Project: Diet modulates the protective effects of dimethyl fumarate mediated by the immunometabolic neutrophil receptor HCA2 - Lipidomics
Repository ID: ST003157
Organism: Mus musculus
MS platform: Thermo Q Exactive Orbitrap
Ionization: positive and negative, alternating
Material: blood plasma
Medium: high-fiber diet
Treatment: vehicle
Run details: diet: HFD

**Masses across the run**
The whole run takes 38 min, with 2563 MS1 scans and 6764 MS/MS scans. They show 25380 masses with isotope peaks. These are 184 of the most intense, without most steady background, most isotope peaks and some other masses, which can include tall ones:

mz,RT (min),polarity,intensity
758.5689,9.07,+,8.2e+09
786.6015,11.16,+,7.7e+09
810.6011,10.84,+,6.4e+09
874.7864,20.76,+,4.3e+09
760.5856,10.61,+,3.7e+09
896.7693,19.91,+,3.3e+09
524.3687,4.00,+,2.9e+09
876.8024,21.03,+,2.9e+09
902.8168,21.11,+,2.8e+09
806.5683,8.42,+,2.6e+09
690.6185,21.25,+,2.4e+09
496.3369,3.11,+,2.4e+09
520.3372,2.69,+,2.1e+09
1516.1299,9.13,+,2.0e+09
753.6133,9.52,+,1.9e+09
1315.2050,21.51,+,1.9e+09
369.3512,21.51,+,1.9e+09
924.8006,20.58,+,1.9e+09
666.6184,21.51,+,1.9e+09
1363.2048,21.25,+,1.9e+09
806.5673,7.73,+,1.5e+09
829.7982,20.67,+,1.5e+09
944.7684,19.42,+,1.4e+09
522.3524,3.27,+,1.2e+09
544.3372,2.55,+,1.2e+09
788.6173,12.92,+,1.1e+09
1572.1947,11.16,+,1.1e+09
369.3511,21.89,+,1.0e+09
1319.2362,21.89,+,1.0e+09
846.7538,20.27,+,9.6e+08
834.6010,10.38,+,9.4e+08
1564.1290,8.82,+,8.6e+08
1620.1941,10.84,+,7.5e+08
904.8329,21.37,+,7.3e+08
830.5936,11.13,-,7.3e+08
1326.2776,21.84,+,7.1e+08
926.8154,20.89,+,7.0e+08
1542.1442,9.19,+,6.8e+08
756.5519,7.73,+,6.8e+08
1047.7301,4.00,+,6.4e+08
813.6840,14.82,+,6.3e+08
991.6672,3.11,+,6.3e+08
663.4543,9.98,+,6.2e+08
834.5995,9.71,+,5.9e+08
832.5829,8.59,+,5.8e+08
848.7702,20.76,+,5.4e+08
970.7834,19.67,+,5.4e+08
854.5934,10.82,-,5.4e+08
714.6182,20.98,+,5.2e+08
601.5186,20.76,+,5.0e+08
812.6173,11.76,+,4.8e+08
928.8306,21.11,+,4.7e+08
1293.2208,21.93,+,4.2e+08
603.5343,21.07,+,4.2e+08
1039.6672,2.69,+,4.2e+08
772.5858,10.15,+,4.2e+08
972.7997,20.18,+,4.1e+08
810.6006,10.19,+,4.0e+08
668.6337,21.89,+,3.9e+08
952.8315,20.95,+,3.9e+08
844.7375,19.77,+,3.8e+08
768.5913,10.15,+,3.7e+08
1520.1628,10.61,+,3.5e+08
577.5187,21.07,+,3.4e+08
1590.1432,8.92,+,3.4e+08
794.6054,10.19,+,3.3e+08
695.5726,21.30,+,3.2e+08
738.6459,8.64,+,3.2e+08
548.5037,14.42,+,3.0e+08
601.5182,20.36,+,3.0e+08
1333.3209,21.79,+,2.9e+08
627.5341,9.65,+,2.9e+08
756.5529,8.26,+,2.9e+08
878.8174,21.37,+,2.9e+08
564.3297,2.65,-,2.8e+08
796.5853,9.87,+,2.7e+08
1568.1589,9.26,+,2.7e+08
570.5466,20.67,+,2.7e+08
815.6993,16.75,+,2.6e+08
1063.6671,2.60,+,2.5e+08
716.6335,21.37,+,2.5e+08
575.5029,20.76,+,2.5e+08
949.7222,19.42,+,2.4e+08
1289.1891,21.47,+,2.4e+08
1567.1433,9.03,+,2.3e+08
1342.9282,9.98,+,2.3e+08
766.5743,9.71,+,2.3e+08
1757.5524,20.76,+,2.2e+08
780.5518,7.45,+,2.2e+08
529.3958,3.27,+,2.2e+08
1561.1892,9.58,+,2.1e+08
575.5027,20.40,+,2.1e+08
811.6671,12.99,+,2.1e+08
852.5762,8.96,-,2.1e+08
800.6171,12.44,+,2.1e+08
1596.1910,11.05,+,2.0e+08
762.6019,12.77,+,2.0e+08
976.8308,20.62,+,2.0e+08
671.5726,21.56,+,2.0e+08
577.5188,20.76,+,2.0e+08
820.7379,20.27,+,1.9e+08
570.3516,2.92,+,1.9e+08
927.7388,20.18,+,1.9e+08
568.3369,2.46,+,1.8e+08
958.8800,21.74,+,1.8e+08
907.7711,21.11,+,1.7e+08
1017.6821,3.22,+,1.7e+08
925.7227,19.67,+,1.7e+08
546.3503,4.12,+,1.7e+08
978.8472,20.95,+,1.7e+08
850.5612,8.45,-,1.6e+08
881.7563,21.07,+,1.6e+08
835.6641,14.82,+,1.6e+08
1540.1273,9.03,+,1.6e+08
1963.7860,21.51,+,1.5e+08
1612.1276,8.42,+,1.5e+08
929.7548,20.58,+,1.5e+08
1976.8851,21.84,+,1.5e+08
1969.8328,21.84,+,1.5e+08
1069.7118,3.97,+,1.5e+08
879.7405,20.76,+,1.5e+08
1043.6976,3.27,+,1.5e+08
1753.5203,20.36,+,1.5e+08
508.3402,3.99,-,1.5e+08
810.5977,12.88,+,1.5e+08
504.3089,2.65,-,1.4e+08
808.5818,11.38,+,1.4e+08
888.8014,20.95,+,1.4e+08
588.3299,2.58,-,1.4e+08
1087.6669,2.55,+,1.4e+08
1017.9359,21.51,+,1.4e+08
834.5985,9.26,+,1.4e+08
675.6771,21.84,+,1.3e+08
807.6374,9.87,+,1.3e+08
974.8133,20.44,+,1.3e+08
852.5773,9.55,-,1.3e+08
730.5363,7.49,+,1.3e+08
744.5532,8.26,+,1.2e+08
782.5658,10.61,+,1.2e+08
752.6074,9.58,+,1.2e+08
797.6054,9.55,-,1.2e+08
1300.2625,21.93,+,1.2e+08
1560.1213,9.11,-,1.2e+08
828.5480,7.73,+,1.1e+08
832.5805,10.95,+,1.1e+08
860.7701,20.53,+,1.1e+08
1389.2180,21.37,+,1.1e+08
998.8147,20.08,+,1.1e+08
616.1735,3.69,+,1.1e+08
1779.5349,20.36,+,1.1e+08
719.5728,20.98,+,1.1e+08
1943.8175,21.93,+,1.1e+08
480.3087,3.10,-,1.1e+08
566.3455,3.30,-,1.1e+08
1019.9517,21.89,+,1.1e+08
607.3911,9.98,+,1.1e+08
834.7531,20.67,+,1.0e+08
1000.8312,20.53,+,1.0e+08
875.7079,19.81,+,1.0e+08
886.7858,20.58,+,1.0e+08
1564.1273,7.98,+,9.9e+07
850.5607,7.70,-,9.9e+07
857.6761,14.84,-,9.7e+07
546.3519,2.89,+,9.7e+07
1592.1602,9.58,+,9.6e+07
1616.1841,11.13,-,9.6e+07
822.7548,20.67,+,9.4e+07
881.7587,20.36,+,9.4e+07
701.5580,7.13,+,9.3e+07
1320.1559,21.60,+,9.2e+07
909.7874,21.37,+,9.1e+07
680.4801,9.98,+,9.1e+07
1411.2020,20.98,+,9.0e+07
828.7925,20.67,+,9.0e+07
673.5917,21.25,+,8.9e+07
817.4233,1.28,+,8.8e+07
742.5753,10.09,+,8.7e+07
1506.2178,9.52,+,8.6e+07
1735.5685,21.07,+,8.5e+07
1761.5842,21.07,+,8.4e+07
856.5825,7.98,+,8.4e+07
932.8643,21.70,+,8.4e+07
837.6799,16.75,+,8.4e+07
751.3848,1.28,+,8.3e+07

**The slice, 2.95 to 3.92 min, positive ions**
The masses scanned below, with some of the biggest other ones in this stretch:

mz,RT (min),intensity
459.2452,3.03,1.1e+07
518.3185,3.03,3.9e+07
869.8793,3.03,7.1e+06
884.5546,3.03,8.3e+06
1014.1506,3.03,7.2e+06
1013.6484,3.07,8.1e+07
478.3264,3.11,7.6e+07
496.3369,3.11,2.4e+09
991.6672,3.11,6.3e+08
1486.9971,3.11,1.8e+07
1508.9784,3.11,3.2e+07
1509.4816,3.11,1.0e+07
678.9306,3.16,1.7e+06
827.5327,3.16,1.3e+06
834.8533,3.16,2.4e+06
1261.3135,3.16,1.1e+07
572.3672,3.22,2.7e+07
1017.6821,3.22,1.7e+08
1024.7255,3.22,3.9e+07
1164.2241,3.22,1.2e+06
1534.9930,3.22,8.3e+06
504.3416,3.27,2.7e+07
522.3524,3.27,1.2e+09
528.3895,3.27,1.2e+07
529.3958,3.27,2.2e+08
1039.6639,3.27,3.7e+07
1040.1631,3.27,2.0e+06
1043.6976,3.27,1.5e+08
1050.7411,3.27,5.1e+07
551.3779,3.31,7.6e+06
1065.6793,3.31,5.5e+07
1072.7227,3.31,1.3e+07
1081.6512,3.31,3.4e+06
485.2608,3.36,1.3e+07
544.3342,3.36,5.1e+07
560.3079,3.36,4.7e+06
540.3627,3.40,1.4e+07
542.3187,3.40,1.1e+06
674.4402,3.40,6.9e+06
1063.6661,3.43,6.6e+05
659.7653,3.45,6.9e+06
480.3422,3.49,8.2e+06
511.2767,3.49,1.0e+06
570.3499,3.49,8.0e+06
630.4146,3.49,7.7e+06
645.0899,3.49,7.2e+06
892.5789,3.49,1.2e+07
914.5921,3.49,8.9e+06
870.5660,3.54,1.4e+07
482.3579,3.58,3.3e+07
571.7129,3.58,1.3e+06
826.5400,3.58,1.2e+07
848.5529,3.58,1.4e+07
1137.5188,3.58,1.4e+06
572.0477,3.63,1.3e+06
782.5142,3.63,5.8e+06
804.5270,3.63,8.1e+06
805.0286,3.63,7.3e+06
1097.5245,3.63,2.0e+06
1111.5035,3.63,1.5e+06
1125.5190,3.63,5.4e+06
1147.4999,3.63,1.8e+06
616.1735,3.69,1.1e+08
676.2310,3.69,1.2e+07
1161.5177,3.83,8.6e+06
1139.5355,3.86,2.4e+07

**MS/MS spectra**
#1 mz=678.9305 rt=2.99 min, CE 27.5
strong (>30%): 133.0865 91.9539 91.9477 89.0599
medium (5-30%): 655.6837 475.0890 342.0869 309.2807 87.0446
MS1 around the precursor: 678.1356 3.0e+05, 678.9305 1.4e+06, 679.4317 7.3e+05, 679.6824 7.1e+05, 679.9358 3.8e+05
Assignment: Low-mass fragments fit 89.0599 C4H9O2+, 87.0446 C4H7O2+.

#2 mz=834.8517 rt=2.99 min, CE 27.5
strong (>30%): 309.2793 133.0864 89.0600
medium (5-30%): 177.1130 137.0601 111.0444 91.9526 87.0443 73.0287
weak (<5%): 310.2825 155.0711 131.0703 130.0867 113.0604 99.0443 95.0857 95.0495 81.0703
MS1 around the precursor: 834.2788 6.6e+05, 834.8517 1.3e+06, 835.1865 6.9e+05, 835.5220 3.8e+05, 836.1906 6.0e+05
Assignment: Low-mass fragments fit 89.0600 C4H9O2+, 87.0443 C4H7O2+, 73.0287 C3H5O2+.

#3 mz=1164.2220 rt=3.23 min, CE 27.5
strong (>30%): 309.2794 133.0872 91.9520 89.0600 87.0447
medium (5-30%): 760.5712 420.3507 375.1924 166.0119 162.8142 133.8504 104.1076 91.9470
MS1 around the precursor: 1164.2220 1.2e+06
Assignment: Low-mass fragments fit 104.1076 C5H14NO+, 89.0600 C4H9O2+, 87.0447 C4H7O2+.

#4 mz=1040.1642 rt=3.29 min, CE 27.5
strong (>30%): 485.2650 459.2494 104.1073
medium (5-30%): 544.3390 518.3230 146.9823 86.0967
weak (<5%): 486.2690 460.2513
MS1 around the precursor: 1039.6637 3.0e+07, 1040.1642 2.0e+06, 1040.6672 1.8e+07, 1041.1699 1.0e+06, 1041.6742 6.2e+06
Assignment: Low-mass fragments fit 104.1073 C5H14NO+, 86.0967 C5H12N+.

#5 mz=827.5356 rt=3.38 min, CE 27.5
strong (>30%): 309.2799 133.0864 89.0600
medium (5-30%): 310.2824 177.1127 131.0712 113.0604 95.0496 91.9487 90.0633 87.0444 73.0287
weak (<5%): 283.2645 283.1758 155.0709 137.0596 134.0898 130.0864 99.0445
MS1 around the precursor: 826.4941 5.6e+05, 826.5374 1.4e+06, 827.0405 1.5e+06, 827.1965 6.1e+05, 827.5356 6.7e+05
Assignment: Low-mass fragments fit 89.0600 C4H9O2+, 87.0444 C4H7O2+, 73.0287 C3H5O2+. The spectrum may be mixed.

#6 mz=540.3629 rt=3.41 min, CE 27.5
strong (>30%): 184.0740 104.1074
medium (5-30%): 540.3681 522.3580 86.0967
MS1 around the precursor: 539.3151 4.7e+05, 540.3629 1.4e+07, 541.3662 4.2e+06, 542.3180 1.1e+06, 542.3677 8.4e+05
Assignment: Peaks explained: 184.0740 C5H15NO4P+, 104.1074 C5H14NO+, 86.0967 C5H12N+. Likely formula C26H54NO8P ([M+H]+, ion C26H55NO8P+). Likely class: Glycerophospholipids.

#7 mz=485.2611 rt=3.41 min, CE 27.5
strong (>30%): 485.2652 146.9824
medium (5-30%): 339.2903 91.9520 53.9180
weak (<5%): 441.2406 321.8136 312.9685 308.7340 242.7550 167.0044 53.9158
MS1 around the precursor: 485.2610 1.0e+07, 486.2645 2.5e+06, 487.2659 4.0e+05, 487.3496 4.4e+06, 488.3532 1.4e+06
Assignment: Likely formula C23H43O7P ([M+Na]+, ion C23H43NaO7P+). Likely class: Glycerophospholipids.
Candidates for C23H43O7P [M+Na]+, with the chance of each:
  CCCCCCCCC=CCCCCCCCC(=O)OCC(O)COP1(=O)OCCO1 (in silico): 0.14
  not listed: 0.86

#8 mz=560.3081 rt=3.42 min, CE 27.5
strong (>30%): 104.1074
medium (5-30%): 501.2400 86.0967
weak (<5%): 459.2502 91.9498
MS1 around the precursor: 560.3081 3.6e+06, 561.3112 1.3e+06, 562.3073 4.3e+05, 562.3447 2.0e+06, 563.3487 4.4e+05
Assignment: Probably LPC 18:1, C26H52NO7P, as [M+K]+.

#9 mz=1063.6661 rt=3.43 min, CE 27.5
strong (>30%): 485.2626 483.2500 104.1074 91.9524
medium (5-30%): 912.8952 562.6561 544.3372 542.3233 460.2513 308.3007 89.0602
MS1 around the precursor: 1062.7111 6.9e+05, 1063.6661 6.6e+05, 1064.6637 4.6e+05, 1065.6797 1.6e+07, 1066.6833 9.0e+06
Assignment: Low-mass fragments fit 104.1074 C5H14NO+, 89.0602 C4H9O2+.

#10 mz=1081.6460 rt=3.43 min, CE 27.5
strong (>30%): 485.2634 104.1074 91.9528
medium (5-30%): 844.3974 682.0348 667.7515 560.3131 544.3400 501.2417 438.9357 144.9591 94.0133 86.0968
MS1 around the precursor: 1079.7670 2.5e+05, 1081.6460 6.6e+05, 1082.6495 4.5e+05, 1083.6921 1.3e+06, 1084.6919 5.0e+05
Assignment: Appears at about the same time as scan 8, and together they fit one molecule, C26H52NO7P, as [M+K]+ there and [2M+K]+ here. Going by this scan only: Low-mass fragments fit 104.1074 C5H14NO+, 86.0968 C5H12N+.

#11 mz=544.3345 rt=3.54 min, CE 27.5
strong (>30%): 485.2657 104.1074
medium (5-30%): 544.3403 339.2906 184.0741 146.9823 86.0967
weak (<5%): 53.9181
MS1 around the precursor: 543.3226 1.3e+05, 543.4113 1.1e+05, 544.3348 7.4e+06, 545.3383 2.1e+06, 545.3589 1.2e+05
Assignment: Elutes with scan 8, and together they fit one molecule, C26H52NO7P, as [M+K]+ there and [M+Na]+ here. Assigned ions: 146.9823 C2H5NaO4P+, 104.1074 C5H14NO+, 86.0967 C5H12N+. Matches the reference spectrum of LPC 18:1: C26H52NO7P, ion [M+Na]+. Belongs to lysophosphatidylcholine.

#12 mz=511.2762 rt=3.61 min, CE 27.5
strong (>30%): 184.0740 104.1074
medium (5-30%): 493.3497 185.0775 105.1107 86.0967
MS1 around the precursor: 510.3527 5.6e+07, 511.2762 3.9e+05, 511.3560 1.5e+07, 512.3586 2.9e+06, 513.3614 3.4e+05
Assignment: Low-mass fragments fit 104.1074 C5H14NO+, 86.0967 C5H12N+. The spectrum may be mixed.

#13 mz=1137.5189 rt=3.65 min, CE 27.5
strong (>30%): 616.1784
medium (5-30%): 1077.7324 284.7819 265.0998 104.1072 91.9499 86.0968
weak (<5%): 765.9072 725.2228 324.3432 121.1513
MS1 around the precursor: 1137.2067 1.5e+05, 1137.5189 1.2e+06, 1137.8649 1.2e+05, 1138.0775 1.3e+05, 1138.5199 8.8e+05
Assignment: Low-mass fragments fit 104.1072 C5H14NO+, 86.0968 C5H12N+.

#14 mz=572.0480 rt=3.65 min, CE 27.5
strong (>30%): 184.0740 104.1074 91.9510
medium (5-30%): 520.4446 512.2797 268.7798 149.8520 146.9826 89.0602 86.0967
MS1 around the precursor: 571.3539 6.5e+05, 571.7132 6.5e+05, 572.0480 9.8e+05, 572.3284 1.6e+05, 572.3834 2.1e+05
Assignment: Low-mass fragments fit 104.1074 C5H14NO+, 89.0602 C4H9O2+, 86.0967 C5H12N+. The spectrum may be mixed.

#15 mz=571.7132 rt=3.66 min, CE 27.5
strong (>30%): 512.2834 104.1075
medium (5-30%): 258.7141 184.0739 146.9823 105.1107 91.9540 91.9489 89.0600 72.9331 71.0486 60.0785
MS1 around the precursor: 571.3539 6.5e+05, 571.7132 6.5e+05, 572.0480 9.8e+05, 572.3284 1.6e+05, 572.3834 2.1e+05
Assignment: Low-mass fragments fit 104.1075 C5H14NO+, 89.0600 C4H9O2+. The spectrum may be mixed.

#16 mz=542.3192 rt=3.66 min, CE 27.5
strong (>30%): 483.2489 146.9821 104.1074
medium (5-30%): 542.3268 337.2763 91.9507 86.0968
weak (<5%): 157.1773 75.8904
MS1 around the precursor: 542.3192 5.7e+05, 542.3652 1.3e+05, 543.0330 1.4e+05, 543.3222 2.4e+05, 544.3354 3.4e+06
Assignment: Neutral losses: C3H9N to 483.2489. Assigned product ions: 483.2489 C23H41NaO7P+, 146.9821 C2H5NaO4P+, 104.1074 C5H14NO+. Likely formula C26H50NO7P ([M+Na]+, ion C26H50NNaO7P+). Likely class: Glycerophospholipids.

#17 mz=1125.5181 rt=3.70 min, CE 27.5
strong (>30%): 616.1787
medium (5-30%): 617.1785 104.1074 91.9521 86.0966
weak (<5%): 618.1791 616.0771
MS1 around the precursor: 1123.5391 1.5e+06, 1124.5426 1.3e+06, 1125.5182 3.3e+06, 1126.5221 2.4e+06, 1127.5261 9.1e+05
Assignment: Low-mass fragments fit 104.1074 C5H14NO+, 86.0966 C5H12N+.

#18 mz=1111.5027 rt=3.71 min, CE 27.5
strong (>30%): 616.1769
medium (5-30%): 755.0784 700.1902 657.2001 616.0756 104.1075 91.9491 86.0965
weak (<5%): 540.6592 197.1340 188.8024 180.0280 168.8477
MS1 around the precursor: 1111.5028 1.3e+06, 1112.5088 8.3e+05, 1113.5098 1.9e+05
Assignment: Low-mass fragments fit 104.1075 C5H14NO+, 86.0965 C5H12N+.

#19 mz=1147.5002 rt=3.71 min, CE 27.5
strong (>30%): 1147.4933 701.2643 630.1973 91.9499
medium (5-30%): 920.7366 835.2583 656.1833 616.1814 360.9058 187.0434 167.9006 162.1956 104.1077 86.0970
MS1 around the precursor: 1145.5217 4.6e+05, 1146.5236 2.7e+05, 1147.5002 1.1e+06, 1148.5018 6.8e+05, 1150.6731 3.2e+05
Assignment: Low-mass fragments fit 104.1077 C5H14NO+, 86.0970 C5H12N+.

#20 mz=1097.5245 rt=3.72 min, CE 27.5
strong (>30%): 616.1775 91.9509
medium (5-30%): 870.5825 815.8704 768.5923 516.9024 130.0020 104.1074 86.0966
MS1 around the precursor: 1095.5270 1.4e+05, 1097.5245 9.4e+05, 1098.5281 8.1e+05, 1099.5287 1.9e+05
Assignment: Low-mass fragments fit 104.1074 C5H14NO+, 86.0966 C5H12N+.

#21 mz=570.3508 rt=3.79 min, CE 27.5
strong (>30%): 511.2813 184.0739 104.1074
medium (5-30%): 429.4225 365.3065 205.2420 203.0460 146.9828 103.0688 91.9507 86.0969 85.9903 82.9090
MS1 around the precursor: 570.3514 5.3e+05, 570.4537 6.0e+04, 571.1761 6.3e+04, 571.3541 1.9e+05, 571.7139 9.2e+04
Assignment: Neutral losses: C3H9N to 511.2813. A weak lead: LPC 20:2, C28H54NO7P, [M+Na]+. A better scan would help confirm this.

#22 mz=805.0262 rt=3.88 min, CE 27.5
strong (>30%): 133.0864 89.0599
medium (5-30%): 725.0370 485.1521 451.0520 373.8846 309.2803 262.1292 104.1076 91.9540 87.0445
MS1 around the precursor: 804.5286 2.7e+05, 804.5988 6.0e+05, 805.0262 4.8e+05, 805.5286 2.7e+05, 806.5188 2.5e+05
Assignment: Low-mass fragments fit 104.1076 C5H14NO+, 89.0599 C4H9O2+, 87.0445 C4H7O2+. The spectrum may be mixed.

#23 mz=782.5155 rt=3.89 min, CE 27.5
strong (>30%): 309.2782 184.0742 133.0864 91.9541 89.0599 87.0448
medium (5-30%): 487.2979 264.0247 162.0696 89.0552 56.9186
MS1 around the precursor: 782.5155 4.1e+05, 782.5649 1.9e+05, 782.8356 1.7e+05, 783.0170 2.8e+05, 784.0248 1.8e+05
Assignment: Low-mass fragments fit 89.0599 C4H9O2+, 87.0448 C4H7O2+.

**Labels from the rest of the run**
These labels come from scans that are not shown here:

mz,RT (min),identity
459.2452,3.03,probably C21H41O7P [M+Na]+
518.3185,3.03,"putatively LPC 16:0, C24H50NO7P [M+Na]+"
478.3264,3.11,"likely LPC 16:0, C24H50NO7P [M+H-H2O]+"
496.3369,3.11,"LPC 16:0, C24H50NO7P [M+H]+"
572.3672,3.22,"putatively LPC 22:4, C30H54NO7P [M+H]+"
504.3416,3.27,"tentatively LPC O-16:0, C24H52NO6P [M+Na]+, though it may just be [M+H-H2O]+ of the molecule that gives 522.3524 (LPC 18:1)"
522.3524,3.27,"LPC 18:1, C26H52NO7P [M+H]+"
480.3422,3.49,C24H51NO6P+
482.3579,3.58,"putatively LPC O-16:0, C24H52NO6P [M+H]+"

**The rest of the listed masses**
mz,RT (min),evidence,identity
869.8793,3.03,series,"likely an ethoxylated polymer, in a series 44.026 Da apart in neutral mass"
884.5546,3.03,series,"likely an ethoxylated polymer, in a series 44.026 Da apart in neutral mass"
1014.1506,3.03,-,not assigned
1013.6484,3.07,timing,probably [2M+Na]+ of the molecule that gives 496.3369 (LPC 16:0)
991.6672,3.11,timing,probably [2M+H]+ of the molecule that gives 496.3369 (LPC 16:0)
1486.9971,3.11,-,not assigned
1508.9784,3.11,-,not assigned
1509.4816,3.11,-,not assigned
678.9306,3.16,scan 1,not assigned
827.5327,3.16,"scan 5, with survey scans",probably an isotope peak of 827.1937
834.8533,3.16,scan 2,not assigned
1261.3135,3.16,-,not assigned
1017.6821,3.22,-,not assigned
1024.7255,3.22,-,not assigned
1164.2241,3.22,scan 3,not assigned
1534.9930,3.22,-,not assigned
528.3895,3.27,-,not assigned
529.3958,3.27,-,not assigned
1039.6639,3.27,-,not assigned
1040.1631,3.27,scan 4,not assigned
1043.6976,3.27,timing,probably [2M+H]+ of the molecule that gives 522.3524 (LPC 18:1)
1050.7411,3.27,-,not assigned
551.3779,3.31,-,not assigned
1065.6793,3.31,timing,probably [2M+Na]+ of the molecule that gives 544.3342 (putatively LPC 18:1)
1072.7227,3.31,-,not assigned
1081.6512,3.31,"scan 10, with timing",probably [2M+K]+ of the molecule that gives 544.3342 (putatively LPC 18:1)
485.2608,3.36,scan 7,probably C23H43O7P [M+Na]+
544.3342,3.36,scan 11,"putatively LPC 18:1, C26H52NO7P [M+Na]+"
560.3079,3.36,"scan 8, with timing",probably [M+K]+ of the molecule that gives 544.3342 (putatively LPC 18:1)
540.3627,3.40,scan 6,probably C26H54NO8P [M+H]+
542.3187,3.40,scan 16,probably C26H50NO7P [M+Na]+
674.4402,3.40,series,"likely an ethoxylated polymer, in a series 44.026 Da apart in neutral mass"
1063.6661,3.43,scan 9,not assigned
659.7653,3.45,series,"likely an ethoxylated polymer, in a series 44.026 Da apart in neutral mass"
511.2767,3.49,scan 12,not assigned
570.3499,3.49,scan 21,"tentatively LPC 20:2, C28H54NO7P [M+Na]+"
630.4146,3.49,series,"likely an ethoxylated polymer, in a series 44.026 Da apart in neutral mass"
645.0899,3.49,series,"likely an ethoxylated polymer, in a series 44.026 Da apart in neutral mass"
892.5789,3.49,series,"likely an ethoxylated polymer, in a series 44.026 Da apart in neutral mass"
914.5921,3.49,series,"likely an ethoxylated polymer, in a series 44.026 Da apart in neutral mass"
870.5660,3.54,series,"likely an ethoxylated polymer, in a series 44.026 Da apart in neutral mass"
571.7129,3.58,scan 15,not assigned
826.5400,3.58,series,"likely an ethoxylated polymer, in a series 44.026 Da apart in neutral mass"
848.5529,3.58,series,"likely an ethoxylated polymer, in a series 44.026 Da apart in neutral mass"
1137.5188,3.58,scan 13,not assigned
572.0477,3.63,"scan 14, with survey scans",probably an isotope peak of 571.7129
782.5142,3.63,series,"likely an ethoxylated polymer, in a series 44.026 Da apart in neutral mass"
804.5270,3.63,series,"likely an ethoxylated polymer, in a series 44.026 Da apart in neutral mass"
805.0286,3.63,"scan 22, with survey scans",probably an isotope peak of 804.5270
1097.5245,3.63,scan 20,not assigned
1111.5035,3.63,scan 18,not assigned
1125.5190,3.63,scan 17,not assigned
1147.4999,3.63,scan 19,not assigned
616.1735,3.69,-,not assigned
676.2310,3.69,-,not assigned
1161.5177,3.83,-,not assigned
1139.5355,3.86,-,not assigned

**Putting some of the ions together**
- At 3.11 min, 3 masses probably come from one molecule, LPC 16:0 (C24H50NO7P): 496.3369 [M+H]+, 991.6672 [2M+H]+ and 1013.6484 [2M+Na]+.
- At 3.27 min, 2 masses probably come from one molecule, LPC 18:1 (C26H52NO7P): 522.3524 [M+H]+ and 1043.6976 [2M+H]+.
- At 3.36 min, 4 masses probably come from one molecule, putatively LPC 18:1 (C26H52NO7P): 544.3342 [M+Na]+, 560.3079 [M+K]+, 1065.6793 [2M+Na]+ and 1081.6512 [2M+K]+.